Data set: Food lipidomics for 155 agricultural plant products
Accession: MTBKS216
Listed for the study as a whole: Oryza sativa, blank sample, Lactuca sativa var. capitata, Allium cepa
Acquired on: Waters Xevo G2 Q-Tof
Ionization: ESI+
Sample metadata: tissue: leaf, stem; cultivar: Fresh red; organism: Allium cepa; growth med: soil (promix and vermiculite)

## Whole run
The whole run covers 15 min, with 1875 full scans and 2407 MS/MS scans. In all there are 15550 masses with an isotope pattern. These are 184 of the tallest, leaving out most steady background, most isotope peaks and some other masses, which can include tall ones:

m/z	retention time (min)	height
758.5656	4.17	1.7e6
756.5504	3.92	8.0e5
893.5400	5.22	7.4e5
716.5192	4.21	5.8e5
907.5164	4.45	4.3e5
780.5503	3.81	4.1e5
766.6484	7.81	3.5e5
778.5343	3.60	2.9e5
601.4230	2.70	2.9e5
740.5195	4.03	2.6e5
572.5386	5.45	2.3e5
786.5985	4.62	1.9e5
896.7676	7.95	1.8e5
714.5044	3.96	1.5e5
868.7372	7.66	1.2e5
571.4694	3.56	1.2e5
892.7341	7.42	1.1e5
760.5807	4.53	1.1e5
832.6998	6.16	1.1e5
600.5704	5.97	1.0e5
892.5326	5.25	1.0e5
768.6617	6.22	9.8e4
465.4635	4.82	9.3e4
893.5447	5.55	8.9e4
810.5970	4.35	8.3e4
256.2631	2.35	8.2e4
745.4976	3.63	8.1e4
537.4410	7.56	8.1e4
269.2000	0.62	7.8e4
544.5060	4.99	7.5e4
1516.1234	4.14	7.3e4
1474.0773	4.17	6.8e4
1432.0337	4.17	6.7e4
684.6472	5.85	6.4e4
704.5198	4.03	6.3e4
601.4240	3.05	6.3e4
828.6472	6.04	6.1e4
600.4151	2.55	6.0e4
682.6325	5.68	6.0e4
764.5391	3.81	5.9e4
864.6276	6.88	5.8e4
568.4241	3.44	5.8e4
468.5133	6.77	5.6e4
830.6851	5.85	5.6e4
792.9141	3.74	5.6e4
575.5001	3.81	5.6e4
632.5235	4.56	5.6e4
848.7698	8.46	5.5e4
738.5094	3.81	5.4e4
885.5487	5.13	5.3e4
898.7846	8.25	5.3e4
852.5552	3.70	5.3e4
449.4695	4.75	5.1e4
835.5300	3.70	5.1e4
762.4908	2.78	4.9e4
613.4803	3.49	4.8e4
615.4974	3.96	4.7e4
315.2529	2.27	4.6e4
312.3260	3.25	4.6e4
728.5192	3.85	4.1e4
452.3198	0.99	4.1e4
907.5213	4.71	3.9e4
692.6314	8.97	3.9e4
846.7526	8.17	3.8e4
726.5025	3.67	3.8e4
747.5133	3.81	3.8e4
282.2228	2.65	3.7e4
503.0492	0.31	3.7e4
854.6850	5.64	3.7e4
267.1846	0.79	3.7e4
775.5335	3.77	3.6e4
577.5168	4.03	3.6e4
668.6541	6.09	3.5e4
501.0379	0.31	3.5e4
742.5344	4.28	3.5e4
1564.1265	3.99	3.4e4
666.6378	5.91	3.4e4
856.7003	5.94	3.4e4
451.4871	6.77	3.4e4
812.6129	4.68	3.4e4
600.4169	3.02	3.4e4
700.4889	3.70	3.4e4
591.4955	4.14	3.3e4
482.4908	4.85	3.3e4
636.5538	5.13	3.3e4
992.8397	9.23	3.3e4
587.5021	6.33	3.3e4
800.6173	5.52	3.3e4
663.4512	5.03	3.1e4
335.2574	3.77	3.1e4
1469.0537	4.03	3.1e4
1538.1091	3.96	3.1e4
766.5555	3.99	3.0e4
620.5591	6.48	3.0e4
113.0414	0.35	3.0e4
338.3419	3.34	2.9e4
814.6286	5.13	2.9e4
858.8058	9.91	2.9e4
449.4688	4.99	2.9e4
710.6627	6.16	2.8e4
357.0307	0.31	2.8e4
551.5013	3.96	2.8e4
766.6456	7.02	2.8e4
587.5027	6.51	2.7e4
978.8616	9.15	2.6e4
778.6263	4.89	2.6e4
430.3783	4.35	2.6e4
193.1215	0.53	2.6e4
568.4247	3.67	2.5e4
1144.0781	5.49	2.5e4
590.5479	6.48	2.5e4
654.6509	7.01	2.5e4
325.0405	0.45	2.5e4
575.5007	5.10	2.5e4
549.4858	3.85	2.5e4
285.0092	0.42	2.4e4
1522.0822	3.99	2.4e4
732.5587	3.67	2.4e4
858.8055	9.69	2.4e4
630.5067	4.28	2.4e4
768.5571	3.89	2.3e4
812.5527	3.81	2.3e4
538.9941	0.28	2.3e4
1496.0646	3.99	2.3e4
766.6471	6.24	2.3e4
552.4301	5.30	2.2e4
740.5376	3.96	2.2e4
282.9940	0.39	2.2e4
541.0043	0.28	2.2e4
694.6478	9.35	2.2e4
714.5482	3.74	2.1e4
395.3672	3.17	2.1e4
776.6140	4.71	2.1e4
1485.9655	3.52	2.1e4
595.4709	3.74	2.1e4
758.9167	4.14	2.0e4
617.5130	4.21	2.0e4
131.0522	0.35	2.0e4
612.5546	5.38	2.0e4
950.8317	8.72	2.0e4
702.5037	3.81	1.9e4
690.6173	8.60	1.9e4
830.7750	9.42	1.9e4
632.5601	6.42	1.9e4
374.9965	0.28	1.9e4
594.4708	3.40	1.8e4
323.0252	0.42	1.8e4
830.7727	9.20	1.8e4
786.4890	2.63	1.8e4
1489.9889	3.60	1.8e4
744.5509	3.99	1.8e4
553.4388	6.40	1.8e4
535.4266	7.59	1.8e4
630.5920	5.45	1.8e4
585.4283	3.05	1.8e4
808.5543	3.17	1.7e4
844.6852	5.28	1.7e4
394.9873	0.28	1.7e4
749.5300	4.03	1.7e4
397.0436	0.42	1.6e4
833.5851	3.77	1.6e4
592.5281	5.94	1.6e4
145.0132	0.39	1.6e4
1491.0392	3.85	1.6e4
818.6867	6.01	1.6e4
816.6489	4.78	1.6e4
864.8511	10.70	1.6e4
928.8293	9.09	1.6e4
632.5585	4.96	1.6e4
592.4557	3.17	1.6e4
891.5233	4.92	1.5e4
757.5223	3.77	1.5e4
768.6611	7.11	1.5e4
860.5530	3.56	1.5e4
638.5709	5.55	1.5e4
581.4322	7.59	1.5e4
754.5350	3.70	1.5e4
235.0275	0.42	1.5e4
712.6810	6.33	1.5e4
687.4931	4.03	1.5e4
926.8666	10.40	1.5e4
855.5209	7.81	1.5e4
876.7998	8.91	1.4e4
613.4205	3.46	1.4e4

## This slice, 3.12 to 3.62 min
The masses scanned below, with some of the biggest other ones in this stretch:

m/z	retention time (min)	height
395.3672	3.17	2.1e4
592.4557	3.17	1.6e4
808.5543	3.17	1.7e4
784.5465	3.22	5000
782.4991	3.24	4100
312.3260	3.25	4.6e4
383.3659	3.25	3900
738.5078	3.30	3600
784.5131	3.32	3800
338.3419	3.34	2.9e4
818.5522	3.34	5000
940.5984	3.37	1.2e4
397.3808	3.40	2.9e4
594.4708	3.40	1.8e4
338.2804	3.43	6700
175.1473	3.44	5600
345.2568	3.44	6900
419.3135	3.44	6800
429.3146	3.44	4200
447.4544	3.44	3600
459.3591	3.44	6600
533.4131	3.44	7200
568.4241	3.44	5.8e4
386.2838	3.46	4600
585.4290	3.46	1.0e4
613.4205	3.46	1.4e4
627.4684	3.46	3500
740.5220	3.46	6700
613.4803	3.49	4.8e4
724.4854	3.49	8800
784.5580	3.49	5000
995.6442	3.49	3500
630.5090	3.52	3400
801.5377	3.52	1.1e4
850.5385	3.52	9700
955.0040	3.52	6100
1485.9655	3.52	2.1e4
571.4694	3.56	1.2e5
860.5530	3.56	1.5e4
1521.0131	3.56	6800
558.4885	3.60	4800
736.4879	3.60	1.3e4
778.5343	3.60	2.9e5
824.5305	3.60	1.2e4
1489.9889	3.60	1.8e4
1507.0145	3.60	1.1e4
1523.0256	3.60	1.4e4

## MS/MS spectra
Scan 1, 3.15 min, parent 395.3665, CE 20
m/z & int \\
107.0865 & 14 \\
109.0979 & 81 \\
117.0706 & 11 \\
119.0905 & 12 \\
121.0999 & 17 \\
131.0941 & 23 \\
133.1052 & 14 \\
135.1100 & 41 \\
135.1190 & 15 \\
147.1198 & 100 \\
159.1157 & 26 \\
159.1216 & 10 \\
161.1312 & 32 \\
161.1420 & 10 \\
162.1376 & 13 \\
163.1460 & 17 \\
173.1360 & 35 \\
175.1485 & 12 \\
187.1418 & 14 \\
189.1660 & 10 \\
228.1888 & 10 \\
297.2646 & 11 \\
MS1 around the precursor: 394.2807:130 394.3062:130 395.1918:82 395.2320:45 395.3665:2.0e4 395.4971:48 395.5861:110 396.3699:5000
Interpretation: Composition C29H47+; not identified further. Possibly formed in the source. Much of the strong signal is not assigned to this ion.

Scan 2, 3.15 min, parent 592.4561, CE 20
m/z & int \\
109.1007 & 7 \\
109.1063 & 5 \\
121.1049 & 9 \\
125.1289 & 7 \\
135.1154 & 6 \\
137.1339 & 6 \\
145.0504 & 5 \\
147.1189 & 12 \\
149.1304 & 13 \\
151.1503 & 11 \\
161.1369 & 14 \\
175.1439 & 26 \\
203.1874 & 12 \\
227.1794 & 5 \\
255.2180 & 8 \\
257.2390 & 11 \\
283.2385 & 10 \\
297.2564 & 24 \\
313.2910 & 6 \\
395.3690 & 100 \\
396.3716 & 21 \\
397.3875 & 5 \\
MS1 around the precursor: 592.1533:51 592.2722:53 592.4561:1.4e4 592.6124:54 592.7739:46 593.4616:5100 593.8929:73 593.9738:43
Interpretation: Likely Stigmasterol glucoside, CCC(C=CC(C)C1CCC2C3CC=C4CC(OC5OC(CO)C(O)C(O)C5O)CCC4(C)C3CCC12C)C(C)C or a close isomer (C35H58O6, [M+NH4]+).
Annotated peaks:
- 395.3690 = C29H47+ (C6H15NO6 lost)
- 313.2910 = C23H37+
- 297.2564 = C22H33+
- 227.1794 = C17H23+
- 145.0504 = C6H9O4+
- 137.1339 = C10H17+
- 135.1154 = C10H15+
- 109.1007 = C8H13+
Structure candidates for C35H58O6 [M+NH4]+, most likely first:
- Stigmasterol glucoside, CCC(C=CC(C)C1CCC2C3CC=C4CC(OC5OC(CO)C(O)C(O)C5O)CCC4(C)C3CCC12C)C(C)C: 0.26
- Clerosterol glucoside, C=C(C)C(CC)CCC(C)C1CCC2C3CC=C4CC(OC5OC(CO)C(O)C(O)C5O)CCC4(C)C3CCC12C: 0.08
- not listed: 0.66

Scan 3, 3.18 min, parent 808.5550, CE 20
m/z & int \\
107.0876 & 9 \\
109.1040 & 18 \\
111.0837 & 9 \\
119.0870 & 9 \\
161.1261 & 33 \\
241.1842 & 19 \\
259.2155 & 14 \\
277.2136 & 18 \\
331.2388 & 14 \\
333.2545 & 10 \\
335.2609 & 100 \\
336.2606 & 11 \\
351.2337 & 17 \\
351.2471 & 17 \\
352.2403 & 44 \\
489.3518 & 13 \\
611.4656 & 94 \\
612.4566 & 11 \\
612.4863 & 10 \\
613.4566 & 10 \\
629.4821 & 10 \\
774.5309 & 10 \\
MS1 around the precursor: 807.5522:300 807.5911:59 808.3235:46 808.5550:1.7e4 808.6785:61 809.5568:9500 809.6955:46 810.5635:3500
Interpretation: Likely the lipid PE 40:6;O (C45H78NO9P, [M+H]+). This scan alone may not settle the call.
Annotated peaks:
- 489.3518 = C30H50O3P+
- 351.2337 = C24H31O2+
- 277.2136 = C18H29O2+
- 119.0870 = C9H11+

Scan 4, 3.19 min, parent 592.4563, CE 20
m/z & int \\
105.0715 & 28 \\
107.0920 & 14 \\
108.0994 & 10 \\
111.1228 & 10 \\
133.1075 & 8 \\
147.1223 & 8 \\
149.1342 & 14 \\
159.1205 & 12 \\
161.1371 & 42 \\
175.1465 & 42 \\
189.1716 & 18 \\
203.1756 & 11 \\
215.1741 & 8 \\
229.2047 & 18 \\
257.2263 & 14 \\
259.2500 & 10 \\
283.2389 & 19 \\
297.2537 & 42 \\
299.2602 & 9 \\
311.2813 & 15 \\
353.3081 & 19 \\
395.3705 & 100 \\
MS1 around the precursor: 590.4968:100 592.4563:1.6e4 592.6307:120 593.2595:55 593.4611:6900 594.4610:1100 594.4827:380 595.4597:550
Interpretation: Likely Stigmasterol glucoside, CCC(C=CC(C)C1CCC2C3CC=C4CC(OC5OC(CO)C(O)C(O)C5O)CCC4(C)C3CCC12C)C(C)C or a close isomer (C35H58O6, [M+NH4]+). Class: Steroids and steroid derivatives.
Annotated peaks:
- 395.3705 = C29H47+ (C6H15NO6 lost)
- 283.2389 = C21H31+
- 257.2263 = C19H29+
- 175.1465 = C13H19+
- 149.1342 = C11H17+
- 105.0715 = C8H9+
Structure candidates for C35H58O6 [M+NH4]+, most likely first:
- Stigmasterol glucoside, CCC(C=CC(C)C1CCC2C3CC=C4CC(OC5OC(CO)C(O)C(O)C5O)CCC4(C)C3CCC12C)C(C)C: 0.35
- Clerosterol glucoside, C=C(C)C(CC)CCC(C)C1CCC2C3CC=C4CC(OC5OC(CO)C(O)C(O)C5O)CCC4(C)C3CCC12C: 0.14
- CCC(=CCC(C)C1CCC2C3CC=C4CC(OC5OC(CO)C(O)C(O)C5O)CCC4(C)C3CCC12C)C(C)C: 0.05
- C=C(CCC(C)C1CCC2C3CC=C4CC(OC5OC(CO)C(O)C(O)C5O)CCC4(C)C3CCC12C)C(C)(C)C (in silico): 0.03
- not listed: 0.43

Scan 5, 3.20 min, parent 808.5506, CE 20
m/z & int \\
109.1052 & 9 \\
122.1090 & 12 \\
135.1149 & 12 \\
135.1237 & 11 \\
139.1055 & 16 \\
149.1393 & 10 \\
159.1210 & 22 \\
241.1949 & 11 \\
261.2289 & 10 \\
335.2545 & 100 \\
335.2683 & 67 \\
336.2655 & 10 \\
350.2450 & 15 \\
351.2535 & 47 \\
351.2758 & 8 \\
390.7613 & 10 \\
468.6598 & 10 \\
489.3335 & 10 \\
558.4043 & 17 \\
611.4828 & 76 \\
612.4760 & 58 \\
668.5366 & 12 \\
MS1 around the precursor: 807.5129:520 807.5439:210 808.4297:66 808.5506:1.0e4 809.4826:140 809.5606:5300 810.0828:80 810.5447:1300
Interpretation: Ion formula probably C45H79NO9P+. This scan alone may not settle the call.
Annotated peaks:
- 668.5366 = C39H75NO5P+ (C6H4O4 lost)
- 489.3335 = C26H50O6P+
- 351.2758 = C18H39O6+
- 351.2535 = C21H35O4+
- 335.2683 = C18H40O3P+
- 335.2545 = C21H35O3+
- 241.1949 = C18H25+

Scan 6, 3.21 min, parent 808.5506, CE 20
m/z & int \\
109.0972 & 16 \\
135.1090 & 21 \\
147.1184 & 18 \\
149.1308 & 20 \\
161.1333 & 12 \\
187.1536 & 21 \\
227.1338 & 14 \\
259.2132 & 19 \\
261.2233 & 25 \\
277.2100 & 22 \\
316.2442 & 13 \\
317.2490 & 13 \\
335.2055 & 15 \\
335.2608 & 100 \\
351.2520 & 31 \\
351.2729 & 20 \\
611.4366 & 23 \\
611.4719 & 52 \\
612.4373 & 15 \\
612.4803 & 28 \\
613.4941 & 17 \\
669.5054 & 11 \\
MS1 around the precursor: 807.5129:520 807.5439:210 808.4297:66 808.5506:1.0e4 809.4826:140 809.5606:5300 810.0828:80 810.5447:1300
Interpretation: Likely the lipid PE 40:6;O (C45H78NO9P, [M+H]+). This scan alone may not settle the call.
Annotated peaks:
- 612.4373 = C34H63NO6P+ (C11H16O3 lost)
- 351.2729 = C18H39O6+
- 351.2520 = C21H35O4+
- 317.2490 = C21H33O2+
- 261.2233 = C18H29O+
- 161.1333 = C12H17+
- 149.1308 = C11H17+
- 147.1184 = C11H15+

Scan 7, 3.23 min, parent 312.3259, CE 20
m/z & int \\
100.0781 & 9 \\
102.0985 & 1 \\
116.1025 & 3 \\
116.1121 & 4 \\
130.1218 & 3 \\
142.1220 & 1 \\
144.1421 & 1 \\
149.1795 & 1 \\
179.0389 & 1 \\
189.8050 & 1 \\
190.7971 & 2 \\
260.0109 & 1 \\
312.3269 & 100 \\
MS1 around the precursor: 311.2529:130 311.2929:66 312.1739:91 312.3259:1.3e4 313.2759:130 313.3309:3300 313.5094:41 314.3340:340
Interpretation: Ion formula probably C20H42NO+. This scan alone may not settle the call.

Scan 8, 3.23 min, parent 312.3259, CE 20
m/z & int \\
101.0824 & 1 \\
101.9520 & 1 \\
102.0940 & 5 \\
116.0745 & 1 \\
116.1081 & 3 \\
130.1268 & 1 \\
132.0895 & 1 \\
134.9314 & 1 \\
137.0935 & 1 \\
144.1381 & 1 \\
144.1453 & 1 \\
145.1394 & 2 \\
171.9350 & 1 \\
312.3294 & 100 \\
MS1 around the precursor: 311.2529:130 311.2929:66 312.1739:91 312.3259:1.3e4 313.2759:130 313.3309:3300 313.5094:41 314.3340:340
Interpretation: Ion formula probably C20H42NO+. This scan alone may not settle the call.

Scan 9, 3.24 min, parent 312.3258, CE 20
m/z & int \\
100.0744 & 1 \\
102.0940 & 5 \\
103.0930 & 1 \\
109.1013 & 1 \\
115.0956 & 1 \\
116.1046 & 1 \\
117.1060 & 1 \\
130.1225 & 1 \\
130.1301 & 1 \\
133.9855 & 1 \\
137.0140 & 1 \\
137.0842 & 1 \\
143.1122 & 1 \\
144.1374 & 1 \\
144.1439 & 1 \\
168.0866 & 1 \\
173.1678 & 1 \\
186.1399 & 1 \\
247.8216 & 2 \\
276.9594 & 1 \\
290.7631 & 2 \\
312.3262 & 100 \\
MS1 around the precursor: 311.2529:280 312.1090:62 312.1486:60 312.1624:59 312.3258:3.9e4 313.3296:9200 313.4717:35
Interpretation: Ion formula probably C20H42NO+. This scan alone may not settle the call.

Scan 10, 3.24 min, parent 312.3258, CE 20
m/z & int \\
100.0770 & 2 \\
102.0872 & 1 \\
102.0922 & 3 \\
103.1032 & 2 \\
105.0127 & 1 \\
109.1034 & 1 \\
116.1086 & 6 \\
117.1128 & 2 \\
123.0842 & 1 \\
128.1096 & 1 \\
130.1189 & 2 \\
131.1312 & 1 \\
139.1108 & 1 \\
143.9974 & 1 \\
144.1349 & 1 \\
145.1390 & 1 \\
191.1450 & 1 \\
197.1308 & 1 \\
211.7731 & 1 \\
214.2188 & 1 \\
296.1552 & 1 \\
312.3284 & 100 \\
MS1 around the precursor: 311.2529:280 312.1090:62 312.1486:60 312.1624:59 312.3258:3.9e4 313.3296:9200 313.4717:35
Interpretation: Ion formula probably C20H42NO+. This scan alone may not settle the call.

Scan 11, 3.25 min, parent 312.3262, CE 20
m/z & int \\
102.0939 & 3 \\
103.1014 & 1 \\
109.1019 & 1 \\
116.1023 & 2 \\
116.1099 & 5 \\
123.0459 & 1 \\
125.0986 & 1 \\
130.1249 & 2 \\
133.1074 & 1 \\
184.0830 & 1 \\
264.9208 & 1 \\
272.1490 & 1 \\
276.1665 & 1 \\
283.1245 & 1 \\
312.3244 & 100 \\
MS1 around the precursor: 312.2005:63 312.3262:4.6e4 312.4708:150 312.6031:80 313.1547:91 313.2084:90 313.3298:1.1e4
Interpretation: Ion formula probably C20H42NO+. This scan alone may not settle the call.

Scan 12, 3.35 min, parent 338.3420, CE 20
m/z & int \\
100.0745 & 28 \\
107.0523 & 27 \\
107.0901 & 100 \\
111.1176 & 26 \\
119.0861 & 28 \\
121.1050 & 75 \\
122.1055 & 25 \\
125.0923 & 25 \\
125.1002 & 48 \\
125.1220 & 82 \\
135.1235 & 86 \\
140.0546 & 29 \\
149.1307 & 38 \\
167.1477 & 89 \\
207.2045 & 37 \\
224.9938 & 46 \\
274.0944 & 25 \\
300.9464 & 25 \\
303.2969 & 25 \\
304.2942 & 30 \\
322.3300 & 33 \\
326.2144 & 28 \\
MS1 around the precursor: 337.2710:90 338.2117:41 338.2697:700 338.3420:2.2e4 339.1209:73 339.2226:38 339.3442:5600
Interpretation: Composition C22H44NO+; not identified further. This scan alone may not settle the call. Much of the strong signal is not assigned to this ion.

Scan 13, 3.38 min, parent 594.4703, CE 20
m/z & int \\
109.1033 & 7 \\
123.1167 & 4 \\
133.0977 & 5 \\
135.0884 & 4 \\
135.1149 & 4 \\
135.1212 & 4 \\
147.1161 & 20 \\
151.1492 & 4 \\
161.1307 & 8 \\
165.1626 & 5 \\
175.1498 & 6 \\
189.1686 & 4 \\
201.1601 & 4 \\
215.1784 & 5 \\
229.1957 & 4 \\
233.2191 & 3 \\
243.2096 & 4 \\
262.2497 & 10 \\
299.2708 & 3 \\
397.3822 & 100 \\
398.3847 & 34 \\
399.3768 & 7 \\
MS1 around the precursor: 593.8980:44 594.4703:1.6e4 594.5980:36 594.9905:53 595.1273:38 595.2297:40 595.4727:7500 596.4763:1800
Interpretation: [M+NH4]+ of C35H60O6: Daucosterol, CCC(CCC(C)C1CCC2C3CC=C4CC(OC5OC(CO)C(O)C(O)C5O)CCC4(C)C3CCC12C)C(C)C, or an isomer much like it.
Annotated peaks:
- 397.3822 = C29H49+ (C6H15NO6 lost)
- 229.1957 = C17H25+
- 215.1784 = C16H23+
- 175.1498 = C13H19+
- 165.1626 = C12H21+
- 161.1307 = C12H17+
- 151.1492 = C11H19+
- 147.1161 = C11H15+
Structure candidates for C35H60O6 [M+NH4]+, most likely first:
- Daucosterol, CCC(CCC(C)C1CCC2C3CC=C4CC(OC5OC(CO)C(O)C(O)C5O)CCC4(C)C3CCC12C)C(C)C: 0.33
- CCC(CCC(C)C1CCC2(C)C3CC=C4CC(OC5OC(CO)C(O)C(O)C5O)CCC4C3CCC12C)C(C)C: 0.06
- CCC(CCC(C)C1CCC2C3CC=C4CC(OC5C(O)C(O)OC(CO)C5O)CCC4(C)C3CCC12C)C(C)C: 0.04
- CCC(CCC(C)C1CCC2C3CC=C4C(OC5OC(CO)C(O)C(O)C5O)CCCC4(C)C3CCC12C)C(C)C: 0.04
- not listed: 0.53

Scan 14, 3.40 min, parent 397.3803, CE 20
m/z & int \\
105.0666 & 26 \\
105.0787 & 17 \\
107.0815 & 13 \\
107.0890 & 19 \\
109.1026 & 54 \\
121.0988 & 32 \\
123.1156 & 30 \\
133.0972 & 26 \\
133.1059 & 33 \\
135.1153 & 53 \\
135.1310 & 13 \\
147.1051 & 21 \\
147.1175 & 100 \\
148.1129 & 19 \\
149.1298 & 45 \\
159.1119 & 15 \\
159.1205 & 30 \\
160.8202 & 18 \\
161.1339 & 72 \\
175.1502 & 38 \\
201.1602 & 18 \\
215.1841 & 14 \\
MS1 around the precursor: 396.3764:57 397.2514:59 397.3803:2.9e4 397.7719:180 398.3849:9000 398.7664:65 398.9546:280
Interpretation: Elutes with scan 13, whose fragments include this mass, so it may be a piece broken off in the ion source. From this scan alone: Ion formula probably C29H49+. Possibly formed in the source. Much of the strong signal is not assigned to this ion.

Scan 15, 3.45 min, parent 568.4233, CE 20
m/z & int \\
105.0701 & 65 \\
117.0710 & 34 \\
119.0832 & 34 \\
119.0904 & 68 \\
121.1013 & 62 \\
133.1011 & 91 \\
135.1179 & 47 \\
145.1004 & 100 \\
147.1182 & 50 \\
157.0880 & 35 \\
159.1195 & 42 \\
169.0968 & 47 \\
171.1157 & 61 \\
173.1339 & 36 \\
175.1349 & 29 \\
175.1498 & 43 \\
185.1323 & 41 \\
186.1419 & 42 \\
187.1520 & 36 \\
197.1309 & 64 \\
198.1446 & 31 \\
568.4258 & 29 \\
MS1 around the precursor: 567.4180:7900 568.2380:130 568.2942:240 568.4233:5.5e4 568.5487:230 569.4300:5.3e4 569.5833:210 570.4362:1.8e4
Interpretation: Composition C40H55O2+; not identified further. The selected precursor is its M+1 isotope peak.

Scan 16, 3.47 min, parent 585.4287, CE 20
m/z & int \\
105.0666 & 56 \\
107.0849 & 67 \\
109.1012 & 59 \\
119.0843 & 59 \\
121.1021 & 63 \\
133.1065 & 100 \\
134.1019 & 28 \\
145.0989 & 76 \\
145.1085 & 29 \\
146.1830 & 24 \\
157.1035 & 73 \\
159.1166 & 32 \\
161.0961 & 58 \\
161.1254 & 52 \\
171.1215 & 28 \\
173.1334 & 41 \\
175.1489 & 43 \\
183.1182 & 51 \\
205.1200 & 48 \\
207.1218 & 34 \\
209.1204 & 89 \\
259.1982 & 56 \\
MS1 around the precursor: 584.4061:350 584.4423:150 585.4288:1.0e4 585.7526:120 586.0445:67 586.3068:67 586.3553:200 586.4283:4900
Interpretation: Ion formula probably C40H57O3+. Much of the strong signal is not assigned to this ion.

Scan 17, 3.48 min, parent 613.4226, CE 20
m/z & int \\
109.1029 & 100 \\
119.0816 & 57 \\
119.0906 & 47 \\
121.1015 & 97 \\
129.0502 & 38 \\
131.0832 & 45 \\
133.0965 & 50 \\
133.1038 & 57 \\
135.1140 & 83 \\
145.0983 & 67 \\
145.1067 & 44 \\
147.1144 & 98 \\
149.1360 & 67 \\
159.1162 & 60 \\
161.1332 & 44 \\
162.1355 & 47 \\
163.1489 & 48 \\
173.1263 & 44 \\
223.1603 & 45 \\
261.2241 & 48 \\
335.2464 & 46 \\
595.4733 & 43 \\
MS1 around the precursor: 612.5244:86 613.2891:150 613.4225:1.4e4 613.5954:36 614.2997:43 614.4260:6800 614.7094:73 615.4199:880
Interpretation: Ion formula probably C41H57O4+. This scan alone may not settle the call. Much of the strong signal is not assigned to this ion.

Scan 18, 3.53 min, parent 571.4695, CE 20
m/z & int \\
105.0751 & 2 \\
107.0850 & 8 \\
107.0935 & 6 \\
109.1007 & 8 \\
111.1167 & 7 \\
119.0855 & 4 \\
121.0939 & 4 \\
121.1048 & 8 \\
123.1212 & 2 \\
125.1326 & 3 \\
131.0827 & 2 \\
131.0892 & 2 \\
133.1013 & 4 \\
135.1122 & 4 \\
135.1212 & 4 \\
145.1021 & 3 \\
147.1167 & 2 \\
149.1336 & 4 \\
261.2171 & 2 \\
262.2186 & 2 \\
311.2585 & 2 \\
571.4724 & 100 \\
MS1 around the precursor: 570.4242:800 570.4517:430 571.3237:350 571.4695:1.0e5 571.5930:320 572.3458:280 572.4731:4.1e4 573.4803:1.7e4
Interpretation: Ion formula probably C37H63O4+.

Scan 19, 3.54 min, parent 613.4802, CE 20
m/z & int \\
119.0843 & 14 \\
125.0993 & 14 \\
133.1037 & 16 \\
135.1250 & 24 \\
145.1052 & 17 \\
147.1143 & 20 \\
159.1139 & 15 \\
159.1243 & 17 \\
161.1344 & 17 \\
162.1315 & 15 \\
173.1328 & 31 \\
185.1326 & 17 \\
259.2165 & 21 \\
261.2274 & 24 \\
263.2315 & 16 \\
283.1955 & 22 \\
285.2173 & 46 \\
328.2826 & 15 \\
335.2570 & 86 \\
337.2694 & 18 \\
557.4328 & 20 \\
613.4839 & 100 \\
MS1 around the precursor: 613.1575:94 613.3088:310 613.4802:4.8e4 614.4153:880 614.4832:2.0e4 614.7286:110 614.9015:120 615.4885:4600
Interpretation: Ion formula probably C39H65O5+. This scan alone may not settle the call. Much of the strong signal is not assigned to this ion.

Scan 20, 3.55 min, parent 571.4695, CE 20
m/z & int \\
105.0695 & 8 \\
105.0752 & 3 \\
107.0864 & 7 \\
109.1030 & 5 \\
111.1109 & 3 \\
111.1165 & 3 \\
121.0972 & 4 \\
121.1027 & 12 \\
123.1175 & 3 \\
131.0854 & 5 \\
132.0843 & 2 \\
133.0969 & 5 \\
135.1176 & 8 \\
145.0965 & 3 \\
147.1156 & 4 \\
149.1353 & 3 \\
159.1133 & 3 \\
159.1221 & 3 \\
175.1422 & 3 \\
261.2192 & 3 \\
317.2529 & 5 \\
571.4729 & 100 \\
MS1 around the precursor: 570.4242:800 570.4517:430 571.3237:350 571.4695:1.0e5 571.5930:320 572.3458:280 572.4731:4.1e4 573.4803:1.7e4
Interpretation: Ion formula probably C37H63O4+. This scan alone may not settle the call.
Annotated peaks:
- 571.4729 = precursor
- 261.2192 = C18H29O+
- 147.1156 = C11H15+
- 135.1176 = C10H15+
- 131.0854 = C10H11+
- 123.1175 = C9H15+
- 121.1027 = C9H13+
- 111.1165 = C8H15+
- 109.1030 = C8H13+
- 107.0864 = C8H11+
- 105.0695 = C8H9+

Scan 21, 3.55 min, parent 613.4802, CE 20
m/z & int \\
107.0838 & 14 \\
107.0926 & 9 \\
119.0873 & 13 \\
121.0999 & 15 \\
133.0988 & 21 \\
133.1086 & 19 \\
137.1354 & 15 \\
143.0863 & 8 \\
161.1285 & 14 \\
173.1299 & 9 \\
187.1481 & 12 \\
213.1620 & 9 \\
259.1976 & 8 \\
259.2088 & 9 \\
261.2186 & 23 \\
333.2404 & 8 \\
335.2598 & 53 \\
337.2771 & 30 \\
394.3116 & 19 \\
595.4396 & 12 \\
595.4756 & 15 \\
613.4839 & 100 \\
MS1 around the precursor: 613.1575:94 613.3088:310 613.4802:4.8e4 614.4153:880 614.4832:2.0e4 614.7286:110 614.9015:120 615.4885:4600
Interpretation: C39H65O5+; most likely C39H64O5 as [M+H]+. No structure assigned.
Annotated peaks:
- 613.4839 = precursor
- 595.4756 = C39H63O4+ (H2O lost)
- 337.2771 = C21H37O3+
- 335.2598 = C21H35O3+
- 333.2404 = C21H33O3+
- 261.2186 = C18H29O+
- 213.1620 = C16H21+
- 187.1481 = C14H19+
- 143.0863 = C11H11+
- 121.0999 = C9H13+
- 119.0873 = C9H11+
- 107.0838 = C8H11+

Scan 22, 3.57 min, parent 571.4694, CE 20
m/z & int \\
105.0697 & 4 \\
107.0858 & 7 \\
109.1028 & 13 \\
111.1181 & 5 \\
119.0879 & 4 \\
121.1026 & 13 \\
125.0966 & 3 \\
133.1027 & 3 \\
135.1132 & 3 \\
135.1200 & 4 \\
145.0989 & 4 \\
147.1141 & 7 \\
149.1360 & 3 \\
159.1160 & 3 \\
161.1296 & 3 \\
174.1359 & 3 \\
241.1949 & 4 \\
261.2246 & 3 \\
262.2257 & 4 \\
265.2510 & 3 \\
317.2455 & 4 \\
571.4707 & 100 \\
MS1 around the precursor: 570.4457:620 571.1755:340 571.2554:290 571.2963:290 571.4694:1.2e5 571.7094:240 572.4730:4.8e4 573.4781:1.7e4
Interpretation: Ion formula probably C37H63O4+. This scan alone may not settle the call.
Annotated peaks:
- 571.4707 = precursor
- 317.2455 = C21H33O2+
- 265.2510 = C18H33O+
- 241.1949 = C18H25+
- 159.1160 = C12H15+
- 133.1027 = C10H13+
- 125.0966 = C8H13O+
- 121.1026 = C9H13+
- 111.1181 = C8H15+
- 109.1028 = C8H13+
- 107.0858 = C8H11+
- 105.0697 = C8H9+

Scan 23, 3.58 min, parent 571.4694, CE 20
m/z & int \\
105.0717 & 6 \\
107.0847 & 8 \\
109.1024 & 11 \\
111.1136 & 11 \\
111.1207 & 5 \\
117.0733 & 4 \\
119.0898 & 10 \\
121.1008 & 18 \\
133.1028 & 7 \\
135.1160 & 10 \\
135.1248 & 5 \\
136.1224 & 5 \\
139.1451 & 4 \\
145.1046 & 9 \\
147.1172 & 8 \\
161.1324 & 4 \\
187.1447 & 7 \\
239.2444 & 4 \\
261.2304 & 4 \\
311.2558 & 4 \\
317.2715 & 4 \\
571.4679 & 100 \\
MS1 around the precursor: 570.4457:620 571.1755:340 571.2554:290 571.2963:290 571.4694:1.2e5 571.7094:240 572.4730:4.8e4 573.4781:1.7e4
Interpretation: Ion formula probably C37H63O4+. This scan alone may not settle the call.
Annotated peaks:
- 571.4679 = precursor
- 317.2715 = C18H37O4+
- 311.2558 = C19H35O3+
- 161.1324 = C12H17+
- 147.1172 = C11H15+
- 135.1160 = C10H15+
- 133.1028 = C10H13+
- 121.1008 = C9H13+
- 109.1024 = C8H13+
- 107.0847 = C8H11+
- 105.0717 = C8H9+

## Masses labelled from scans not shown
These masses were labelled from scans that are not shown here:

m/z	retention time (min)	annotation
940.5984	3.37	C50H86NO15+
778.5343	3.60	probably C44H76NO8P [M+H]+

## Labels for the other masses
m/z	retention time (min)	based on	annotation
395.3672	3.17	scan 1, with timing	C29H47+, probably an in-source fragment of the molecule that gives 592.4557 (likely Stigmasterol glucoside or an isomer)
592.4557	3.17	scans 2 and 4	likely Stigmasterol glucoside or an isomer, C35H58O6 [M+NH4]+
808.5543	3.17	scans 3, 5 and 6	likely PE 40:6;O, C45H78NO9P [M+H]+
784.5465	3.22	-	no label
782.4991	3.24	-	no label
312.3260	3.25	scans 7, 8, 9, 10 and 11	tentatively C20H42NO+
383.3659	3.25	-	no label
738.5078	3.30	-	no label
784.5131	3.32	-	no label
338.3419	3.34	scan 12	probably C22H44NO+ (the spectrum may be mixed)
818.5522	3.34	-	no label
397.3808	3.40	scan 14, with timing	C29H49+, probably an in-source fragment of the molecule that gives 594.4708 (Daucosterol or an isomer)
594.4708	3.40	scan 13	Daucosterol or an isomer, C35H60O6 [M+NH4]+
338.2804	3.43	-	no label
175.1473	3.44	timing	probably an in-source fragment of the molecule that gives 585.4290 (tentatively C40H57O3+)
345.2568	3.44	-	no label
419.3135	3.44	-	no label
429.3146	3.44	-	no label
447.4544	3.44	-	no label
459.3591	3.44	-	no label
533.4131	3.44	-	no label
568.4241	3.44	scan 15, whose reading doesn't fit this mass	no label
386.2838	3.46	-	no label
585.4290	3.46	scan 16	tentatively C40H57O3+ (the spectrum may be mixed)
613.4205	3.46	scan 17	tentatively C41H57O4+ (the spectrum may be mixed)
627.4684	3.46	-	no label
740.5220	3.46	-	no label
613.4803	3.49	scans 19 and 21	probably C39H64O5 [M+H]+
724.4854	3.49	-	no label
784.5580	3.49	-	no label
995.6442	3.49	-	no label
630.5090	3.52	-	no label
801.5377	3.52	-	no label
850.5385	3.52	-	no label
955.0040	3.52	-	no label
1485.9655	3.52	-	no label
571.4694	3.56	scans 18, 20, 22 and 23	tentatively C37H63O4+
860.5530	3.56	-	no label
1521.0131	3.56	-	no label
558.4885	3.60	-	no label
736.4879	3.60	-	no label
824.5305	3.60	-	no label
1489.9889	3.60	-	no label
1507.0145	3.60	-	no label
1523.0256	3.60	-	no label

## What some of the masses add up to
- At 3.17 min, 2 masses probably come from one molecule, likely Stigmasterol glucoside or an isomer (C35H58O6): 592.4557 [M+NH4]+ and 395.3672 fragment.
- At 3.40 min, 2 masses probably come from one molecule, Daucosterol or an isomer (C35H60O6): 594.4708 [M+NH4]+ and 397.3808 fragment.